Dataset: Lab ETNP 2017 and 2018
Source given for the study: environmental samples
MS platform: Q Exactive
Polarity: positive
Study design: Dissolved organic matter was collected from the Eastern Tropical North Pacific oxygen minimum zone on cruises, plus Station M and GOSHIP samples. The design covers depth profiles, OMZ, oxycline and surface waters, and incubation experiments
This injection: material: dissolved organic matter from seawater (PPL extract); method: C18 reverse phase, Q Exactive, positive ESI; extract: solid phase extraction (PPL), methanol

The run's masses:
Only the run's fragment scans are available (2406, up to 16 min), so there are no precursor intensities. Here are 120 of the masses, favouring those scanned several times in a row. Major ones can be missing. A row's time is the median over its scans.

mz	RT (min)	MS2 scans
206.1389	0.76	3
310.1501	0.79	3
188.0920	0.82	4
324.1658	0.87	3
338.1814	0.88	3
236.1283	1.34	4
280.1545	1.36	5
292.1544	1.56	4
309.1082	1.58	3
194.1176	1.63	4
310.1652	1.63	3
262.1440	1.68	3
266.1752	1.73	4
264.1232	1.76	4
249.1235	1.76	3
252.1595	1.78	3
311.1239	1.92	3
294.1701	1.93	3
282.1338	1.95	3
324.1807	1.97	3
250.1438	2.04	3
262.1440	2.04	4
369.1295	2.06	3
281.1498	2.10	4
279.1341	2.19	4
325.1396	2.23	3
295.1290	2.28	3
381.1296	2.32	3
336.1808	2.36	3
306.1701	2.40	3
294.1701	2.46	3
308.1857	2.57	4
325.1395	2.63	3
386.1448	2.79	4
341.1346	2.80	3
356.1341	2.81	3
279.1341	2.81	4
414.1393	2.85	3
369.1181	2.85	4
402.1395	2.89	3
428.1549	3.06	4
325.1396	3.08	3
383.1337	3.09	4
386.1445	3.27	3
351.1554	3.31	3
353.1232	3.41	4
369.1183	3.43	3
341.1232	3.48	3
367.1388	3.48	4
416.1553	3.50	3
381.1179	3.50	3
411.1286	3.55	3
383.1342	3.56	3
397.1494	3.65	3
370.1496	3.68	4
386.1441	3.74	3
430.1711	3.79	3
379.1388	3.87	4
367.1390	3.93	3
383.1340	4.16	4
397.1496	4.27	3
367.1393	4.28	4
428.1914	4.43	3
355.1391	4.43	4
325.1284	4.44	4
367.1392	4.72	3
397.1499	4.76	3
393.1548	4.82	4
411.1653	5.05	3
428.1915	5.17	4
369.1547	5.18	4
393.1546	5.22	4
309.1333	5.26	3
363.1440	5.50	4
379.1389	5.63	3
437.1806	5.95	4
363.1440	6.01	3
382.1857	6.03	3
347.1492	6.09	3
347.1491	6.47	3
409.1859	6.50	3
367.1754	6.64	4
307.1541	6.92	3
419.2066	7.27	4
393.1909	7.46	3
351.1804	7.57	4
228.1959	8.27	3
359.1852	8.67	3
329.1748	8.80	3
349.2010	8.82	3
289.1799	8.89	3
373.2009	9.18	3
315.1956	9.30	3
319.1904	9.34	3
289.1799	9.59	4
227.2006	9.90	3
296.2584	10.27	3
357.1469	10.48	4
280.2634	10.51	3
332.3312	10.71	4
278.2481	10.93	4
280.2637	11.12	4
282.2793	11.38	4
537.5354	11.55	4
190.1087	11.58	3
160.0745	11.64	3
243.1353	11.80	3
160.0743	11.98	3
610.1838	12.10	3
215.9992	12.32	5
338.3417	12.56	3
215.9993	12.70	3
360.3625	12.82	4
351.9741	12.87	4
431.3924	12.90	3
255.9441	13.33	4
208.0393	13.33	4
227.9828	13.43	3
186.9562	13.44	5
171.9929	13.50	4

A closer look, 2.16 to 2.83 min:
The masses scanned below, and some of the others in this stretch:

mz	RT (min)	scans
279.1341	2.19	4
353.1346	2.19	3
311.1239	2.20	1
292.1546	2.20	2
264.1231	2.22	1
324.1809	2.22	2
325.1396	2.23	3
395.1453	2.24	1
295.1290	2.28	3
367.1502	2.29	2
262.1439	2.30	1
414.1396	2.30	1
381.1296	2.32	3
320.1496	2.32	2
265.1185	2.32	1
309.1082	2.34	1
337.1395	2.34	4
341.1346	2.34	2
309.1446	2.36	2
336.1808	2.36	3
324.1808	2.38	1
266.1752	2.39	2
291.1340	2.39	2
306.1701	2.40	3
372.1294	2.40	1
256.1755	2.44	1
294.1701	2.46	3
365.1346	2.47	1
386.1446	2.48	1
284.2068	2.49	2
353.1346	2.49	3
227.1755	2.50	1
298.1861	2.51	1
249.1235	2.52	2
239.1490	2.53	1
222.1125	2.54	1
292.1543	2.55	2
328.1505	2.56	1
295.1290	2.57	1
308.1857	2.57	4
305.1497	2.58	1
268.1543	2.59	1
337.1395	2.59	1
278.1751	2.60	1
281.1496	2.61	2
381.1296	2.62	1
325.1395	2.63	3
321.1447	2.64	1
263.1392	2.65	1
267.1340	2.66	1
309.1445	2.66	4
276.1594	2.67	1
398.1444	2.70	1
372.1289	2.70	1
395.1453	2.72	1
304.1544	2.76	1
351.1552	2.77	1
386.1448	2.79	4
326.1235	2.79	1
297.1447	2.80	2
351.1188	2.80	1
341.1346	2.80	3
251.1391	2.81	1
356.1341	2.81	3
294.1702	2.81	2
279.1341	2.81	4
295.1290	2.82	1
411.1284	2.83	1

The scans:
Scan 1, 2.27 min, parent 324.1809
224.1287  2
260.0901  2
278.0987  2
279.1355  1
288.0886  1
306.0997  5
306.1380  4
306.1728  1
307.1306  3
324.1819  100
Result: Tentative composition C17H26NO5+. This scan alone may not settle the call.

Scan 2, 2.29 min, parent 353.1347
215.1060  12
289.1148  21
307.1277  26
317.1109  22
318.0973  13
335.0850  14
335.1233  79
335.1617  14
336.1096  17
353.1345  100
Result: Tentative composition C16H21N2O7+.
Fragment ions:
215.1060: C14H15O2+
318.0973: C16H16NO6+
335.1233: C16H19N2O6+
353.1345: precursor

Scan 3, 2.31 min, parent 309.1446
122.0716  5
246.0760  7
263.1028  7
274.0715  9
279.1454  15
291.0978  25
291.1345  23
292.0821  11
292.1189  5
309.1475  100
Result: Precursor loses NH3 to 292.1189, H2O to 291.1345, C2H6O to 263.1028. Fragments with one fitting formula: 122.0716 C6H8N3+.

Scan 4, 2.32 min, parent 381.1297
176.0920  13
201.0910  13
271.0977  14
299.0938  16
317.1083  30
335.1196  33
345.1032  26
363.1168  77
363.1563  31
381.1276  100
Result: Tentative composition C17H21N2O8+. This scan alone may not settle the call.

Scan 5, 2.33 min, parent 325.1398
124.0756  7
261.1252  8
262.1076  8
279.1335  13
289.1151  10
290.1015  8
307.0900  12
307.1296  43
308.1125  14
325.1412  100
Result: Ion C15H21N2O6+, likely [M+H]+ of C15H20N2O6; structure open.
Fragment ions:
124.0756: C7H10NO+
262.1076: C14H16NO4+
279.1335: C14H19N2O4+
307.1296: C15H19N2O5+
308.1125: C15H18NO6+
325.1412: precursor

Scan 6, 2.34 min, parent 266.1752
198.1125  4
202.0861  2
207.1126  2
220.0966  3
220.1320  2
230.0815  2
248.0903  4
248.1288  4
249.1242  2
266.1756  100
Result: Composition C15H24NO3+; not identified further. This scan alone may not settle the call.

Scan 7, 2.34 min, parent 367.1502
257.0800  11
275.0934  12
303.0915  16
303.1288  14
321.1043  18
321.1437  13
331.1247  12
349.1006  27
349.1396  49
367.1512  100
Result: Tentative composition C17H23N2O7+. This scan alone may not settle the call.

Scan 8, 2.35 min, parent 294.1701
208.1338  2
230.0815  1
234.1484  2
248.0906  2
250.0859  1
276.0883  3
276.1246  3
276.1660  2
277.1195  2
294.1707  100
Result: Tentative composition C16H24NO4+.

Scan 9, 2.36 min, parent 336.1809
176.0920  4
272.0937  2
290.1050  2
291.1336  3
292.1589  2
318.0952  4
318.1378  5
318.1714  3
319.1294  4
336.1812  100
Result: Tentative composition C18H26NO5+. This scan alone may not settle the call.

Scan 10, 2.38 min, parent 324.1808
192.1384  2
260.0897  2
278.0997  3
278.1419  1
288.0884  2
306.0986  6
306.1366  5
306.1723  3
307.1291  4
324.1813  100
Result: Tentative composition C17H26NO5+. This scan alone may not settle the call.

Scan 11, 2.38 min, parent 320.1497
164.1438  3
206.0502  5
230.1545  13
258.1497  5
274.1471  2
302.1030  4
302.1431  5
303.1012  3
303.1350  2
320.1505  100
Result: Tentative composition C17H22NO5+.

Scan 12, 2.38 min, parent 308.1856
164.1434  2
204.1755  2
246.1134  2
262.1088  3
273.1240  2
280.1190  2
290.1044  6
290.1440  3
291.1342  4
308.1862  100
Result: Tentative composition C17H26NO4+. This scan alone may not settle the call.

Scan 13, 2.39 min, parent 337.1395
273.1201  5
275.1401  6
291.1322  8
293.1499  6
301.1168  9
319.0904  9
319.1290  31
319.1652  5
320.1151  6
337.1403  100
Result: Tentative composition C16H21N2O6+.
Fragment ions:
273.1201: C12H19NO6+•
275.1401: C15H19N2O3+
293.1499: C15H21N2O4+
319.1290: C16H19N2O5+
337.1403: precursor

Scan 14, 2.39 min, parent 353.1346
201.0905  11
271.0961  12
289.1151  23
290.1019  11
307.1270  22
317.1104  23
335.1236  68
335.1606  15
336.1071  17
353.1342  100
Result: Tentative composition C16H21N2O7+.
Fragment ions:
201.0905: C13H13O2+
289.1151: C12H19NO7+•
290.1019: C15H16NO5+
335.1236: C16H19N2O6+
336.1071: C16H18NO7+
353.1342: precursor

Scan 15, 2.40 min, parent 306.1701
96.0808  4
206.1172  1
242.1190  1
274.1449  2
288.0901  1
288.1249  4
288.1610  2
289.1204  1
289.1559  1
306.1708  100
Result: Ion C17H24NO4+, likely [M+H]+ of C17H23NO4; structure open.

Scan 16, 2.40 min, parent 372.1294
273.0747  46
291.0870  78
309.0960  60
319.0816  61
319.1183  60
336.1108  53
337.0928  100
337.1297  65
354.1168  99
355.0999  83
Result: Composition C16H22NO9+; not identified further.

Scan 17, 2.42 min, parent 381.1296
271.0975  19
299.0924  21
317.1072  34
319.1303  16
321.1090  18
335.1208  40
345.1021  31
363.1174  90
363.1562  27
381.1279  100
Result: Tentative composition C17H21N2O8+. This scan alone may not settle the call.

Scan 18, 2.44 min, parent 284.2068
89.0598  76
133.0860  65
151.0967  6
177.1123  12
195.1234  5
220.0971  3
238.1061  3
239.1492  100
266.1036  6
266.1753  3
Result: [M+NH4]+ of C12H26O6; best candidate, uncertain: 3,6,9,12,15-Pentaoxaheptadecan-1-ol, CCOCCOCCOCCOCCOCCO. Class: Organooxygen compounds.
Candidates for C12H26O6 [M+NH4]+, with the chance of each:
3,6,9,12,15-Pentaoxaheptadecan-1-ol, CCOCCOCCOCCOCCOCCO 0.54
something else 0.46
Fragment ions:
89.0598: C4H9O2+
133.0860: C6H13O3+
151.0967: C6H15O4+
195.1234: C8H19O5+
239.1492: C10H23O6+

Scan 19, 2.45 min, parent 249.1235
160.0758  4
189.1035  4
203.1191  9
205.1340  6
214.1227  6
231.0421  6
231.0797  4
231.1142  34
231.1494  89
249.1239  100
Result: Tentative composition C13H17N2O3+.

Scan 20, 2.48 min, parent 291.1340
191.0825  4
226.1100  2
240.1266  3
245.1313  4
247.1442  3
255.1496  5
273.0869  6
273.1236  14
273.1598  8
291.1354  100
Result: Tentative composition C15H19N2O4+. This scan alone may not settle the call.
Fragment ions:
191.0825: C10H11N2O2+
226.1100: C14H14N2O+•
247.1442: C14H19N2O2+
273.1236: C15H17N2O3+
291.1354: precursor

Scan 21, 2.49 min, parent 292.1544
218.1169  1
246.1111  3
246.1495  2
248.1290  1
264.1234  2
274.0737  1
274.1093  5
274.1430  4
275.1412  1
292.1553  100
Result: Composition C16H22NO4+; not identified further.
Fragment ions:
218.1169: C13H16NO2+
246.1495: C15H20NO2+
248.1290: C14H18NO3+
264.1234: C14H18NO4+
274.1430: C16H20NO3+
292.1553: precursor

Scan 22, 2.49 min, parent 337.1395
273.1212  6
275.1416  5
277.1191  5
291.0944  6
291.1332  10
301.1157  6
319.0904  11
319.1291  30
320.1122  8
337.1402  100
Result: Tentative composition C16H21N2O6+.
Fragment ions:
273.1212: C12H19NO6+•
277.1191: C14H17N2O4+
291.1332: C15H19N2O4+
319.1291: C16H19N2O5+
320.1122: C16H18NO6+
337.1402: precursor

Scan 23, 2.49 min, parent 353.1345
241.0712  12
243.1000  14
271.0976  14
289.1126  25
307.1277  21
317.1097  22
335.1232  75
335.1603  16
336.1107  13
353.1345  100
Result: Tentative composition C16H21N2O7+.
Fragment ions:
241.0712: C11H13O6+
335.1232: C16H19N2O6+
353.1345: precursor

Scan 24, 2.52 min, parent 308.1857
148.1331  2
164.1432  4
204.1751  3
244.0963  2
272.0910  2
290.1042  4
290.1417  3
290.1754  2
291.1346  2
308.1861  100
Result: Tentative composition C17H26NO4+. This scan alone may not settle the call.

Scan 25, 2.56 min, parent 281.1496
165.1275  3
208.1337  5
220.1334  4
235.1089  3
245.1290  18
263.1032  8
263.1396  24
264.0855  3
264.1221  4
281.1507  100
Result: Tentative composition C14H21N2O4+.
Fragment ions:
165.1275: C11H17O+
208.1337: C12H18NO2+
220.1334: C13H18NO2+
235.1089: C12H15N2O3+
245.1290: C14H17N2O2+
263.1396: C14H19N2O3+
281.1507: precursor

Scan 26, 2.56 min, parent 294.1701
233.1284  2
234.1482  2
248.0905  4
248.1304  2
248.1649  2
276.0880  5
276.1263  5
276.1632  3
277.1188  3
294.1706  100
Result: Composition C16H24NO4+; not identified further. This scan alone may not settle the call.

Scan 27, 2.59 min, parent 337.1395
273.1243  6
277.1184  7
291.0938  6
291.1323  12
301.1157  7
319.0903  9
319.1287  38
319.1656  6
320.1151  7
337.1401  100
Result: Tentative composition C16H21N2O6+.
Fragment ions:
273.1243: C15H17N2O3+
277.1184: C14H17N2O4+
319.1287: C16H19N2O5+
337.1401: precursor

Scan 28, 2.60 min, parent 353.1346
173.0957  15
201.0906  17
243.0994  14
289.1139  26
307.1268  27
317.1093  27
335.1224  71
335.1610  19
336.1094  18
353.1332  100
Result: Tentative composition C16H21N2O7+.

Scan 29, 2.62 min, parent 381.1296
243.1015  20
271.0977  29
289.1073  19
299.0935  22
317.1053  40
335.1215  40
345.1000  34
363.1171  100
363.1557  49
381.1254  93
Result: Unassigned.

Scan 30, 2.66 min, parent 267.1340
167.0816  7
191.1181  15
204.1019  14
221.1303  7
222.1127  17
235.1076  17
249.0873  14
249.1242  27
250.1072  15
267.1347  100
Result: Ion C13H19N2O4+, likely [M+H]+ of C13H18N2O4; structure open.
Fragment ions:
167.0816: C8H11N2O2+
191.1181: C11H15N2O+
204.1019: C12H14NO2+
222.1127: C12H16NO3+
235.1076: C12H15N2O3+
249.1242: C13H17N2O3+
250.1072: C13H16NO4+
267.1347: precursor

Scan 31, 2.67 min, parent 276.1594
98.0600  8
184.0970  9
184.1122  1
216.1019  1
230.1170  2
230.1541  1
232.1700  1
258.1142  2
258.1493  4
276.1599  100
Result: Ion C16H22NO3+, likely [M+H]+ of C16H21NO3; structure open.
Fragment ions:
98.0600: C5H8NO+
184.0970: C9H14NO3+
184.1122: C13H14N+
216.1019: C13H14NO2+
230.1170: C14H16NO2+
230.1541: C15H20NO+
232.1700: C15H22NO+
258.1493: C16H20NO2+
276.1599: precursor

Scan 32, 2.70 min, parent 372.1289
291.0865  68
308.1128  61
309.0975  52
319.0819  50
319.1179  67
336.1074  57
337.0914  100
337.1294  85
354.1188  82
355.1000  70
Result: Composition C16H22NO9+; not identified further.
Fragment ions:
291.0865: C15H15O6+
308.1128: C15H18NO6+
309.0975: C15H17O7+
319.0819: C16H15O7+
336.1074: C16H18NO7+
337.0914: C16H17O8+
354.1188: C16H20NO8+

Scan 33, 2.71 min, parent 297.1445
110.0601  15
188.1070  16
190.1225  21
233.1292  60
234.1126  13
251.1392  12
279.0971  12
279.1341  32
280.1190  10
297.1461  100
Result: Composition C14H21N2O5+; not identified further.
Fragment ions:
110.0601: C6H8NO+
188.1070: C12H14NO+
190.1225: C12H16NO+
233.1292: C13H17N2O2+
234.1126: C13H16NO3+
251.1392: C13H19N2O3+
279.1341: C14H19N2O4+
280.1190: C14H18NO5+
297.1461: precursor

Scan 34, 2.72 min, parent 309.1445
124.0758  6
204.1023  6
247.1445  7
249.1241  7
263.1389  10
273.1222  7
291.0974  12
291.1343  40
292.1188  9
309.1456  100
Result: Composition C15H21N2O5+; not identified further.
Fragment ions:
124.0758: C7H10NO+
204.1023: C12H14NO2+
247.1445: C14H19N2O2+
249.1241: C13H17N2O3+
263.1389: C14H19N2O3+
291.1343: C15H19N2O4+
292.1188: C15H18NO5+
309.1456: precursor

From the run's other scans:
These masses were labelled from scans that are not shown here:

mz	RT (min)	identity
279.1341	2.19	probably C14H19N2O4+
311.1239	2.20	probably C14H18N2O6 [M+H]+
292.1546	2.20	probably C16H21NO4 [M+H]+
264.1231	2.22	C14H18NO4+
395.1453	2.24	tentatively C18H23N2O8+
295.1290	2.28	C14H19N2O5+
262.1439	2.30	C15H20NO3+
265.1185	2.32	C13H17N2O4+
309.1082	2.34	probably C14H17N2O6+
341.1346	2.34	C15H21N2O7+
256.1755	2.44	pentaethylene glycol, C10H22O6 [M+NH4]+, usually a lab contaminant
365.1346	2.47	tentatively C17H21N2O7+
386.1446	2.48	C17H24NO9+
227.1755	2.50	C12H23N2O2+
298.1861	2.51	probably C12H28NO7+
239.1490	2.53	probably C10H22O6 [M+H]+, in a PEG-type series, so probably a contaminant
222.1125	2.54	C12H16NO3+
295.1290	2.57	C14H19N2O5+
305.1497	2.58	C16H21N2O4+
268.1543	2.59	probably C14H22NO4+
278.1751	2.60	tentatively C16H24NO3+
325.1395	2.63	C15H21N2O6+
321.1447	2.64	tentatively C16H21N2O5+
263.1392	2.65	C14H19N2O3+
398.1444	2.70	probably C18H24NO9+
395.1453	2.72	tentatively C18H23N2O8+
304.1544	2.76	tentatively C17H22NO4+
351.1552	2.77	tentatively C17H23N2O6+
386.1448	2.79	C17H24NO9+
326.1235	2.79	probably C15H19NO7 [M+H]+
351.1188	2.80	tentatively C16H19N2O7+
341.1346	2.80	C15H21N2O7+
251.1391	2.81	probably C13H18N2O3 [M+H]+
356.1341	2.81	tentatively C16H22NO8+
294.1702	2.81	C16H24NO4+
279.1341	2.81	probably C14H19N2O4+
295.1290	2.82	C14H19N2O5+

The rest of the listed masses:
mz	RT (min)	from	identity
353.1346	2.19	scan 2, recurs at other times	tentatively C16H21N2O7+ (perhaps background, or a peak's tail)
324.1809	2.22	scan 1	tentatively C17H26NO5+
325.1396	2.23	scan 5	probably C15H20N2O6 [M+H]+
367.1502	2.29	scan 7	tentatively C17H23N2O7+
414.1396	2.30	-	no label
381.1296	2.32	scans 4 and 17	tentatively C17H21N2O8+
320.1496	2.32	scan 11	tentatively C17H22NO5+
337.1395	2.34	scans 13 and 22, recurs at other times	tentatively C16H21N2O6+ (perhaps background, or a peak's tail)
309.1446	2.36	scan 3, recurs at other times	no label (perhaps background, or a peak's tail)
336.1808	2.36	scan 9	tentatively C18H26NO5+
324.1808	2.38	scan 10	tentatively C17H26NO5+
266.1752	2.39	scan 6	probably C15H24NO3+
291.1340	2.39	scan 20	tentatively C15H19N2O4+
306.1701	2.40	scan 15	probably C17H23NO4 [M+H]+
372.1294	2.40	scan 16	probably C16H22NO9+
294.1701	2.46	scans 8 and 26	tentatively C16H24NO4+
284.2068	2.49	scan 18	tentatively 3,6,9,12,15-Pentaoxaheptadecan-1-ol, C12H26O6 [M+NH4]+, usually a lab contaminant
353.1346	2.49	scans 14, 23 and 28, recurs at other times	tentatively C16H21N2O7+ (perhaps background, or a peak's tail)
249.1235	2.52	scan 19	tentatively C13H17N2O3+
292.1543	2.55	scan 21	C16H22NO4+
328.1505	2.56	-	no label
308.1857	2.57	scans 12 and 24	tentatively C17H26NO4+
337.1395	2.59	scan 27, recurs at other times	tentatively C16H21N2O6+ (perhaps background, or a peak's tail)
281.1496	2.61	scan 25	tentatively C14H21N2O4+
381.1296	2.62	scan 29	no label
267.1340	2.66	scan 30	probably C13H18N2O4 [M+H]+
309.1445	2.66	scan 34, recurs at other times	C15H21N2O5+ (perhaps background, or a peak's tail)
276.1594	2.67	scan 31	probably C16H21NO3 [M+H]+
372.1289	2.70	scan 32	C16H22NO9+
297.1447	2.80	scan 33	C14H21N2O5+
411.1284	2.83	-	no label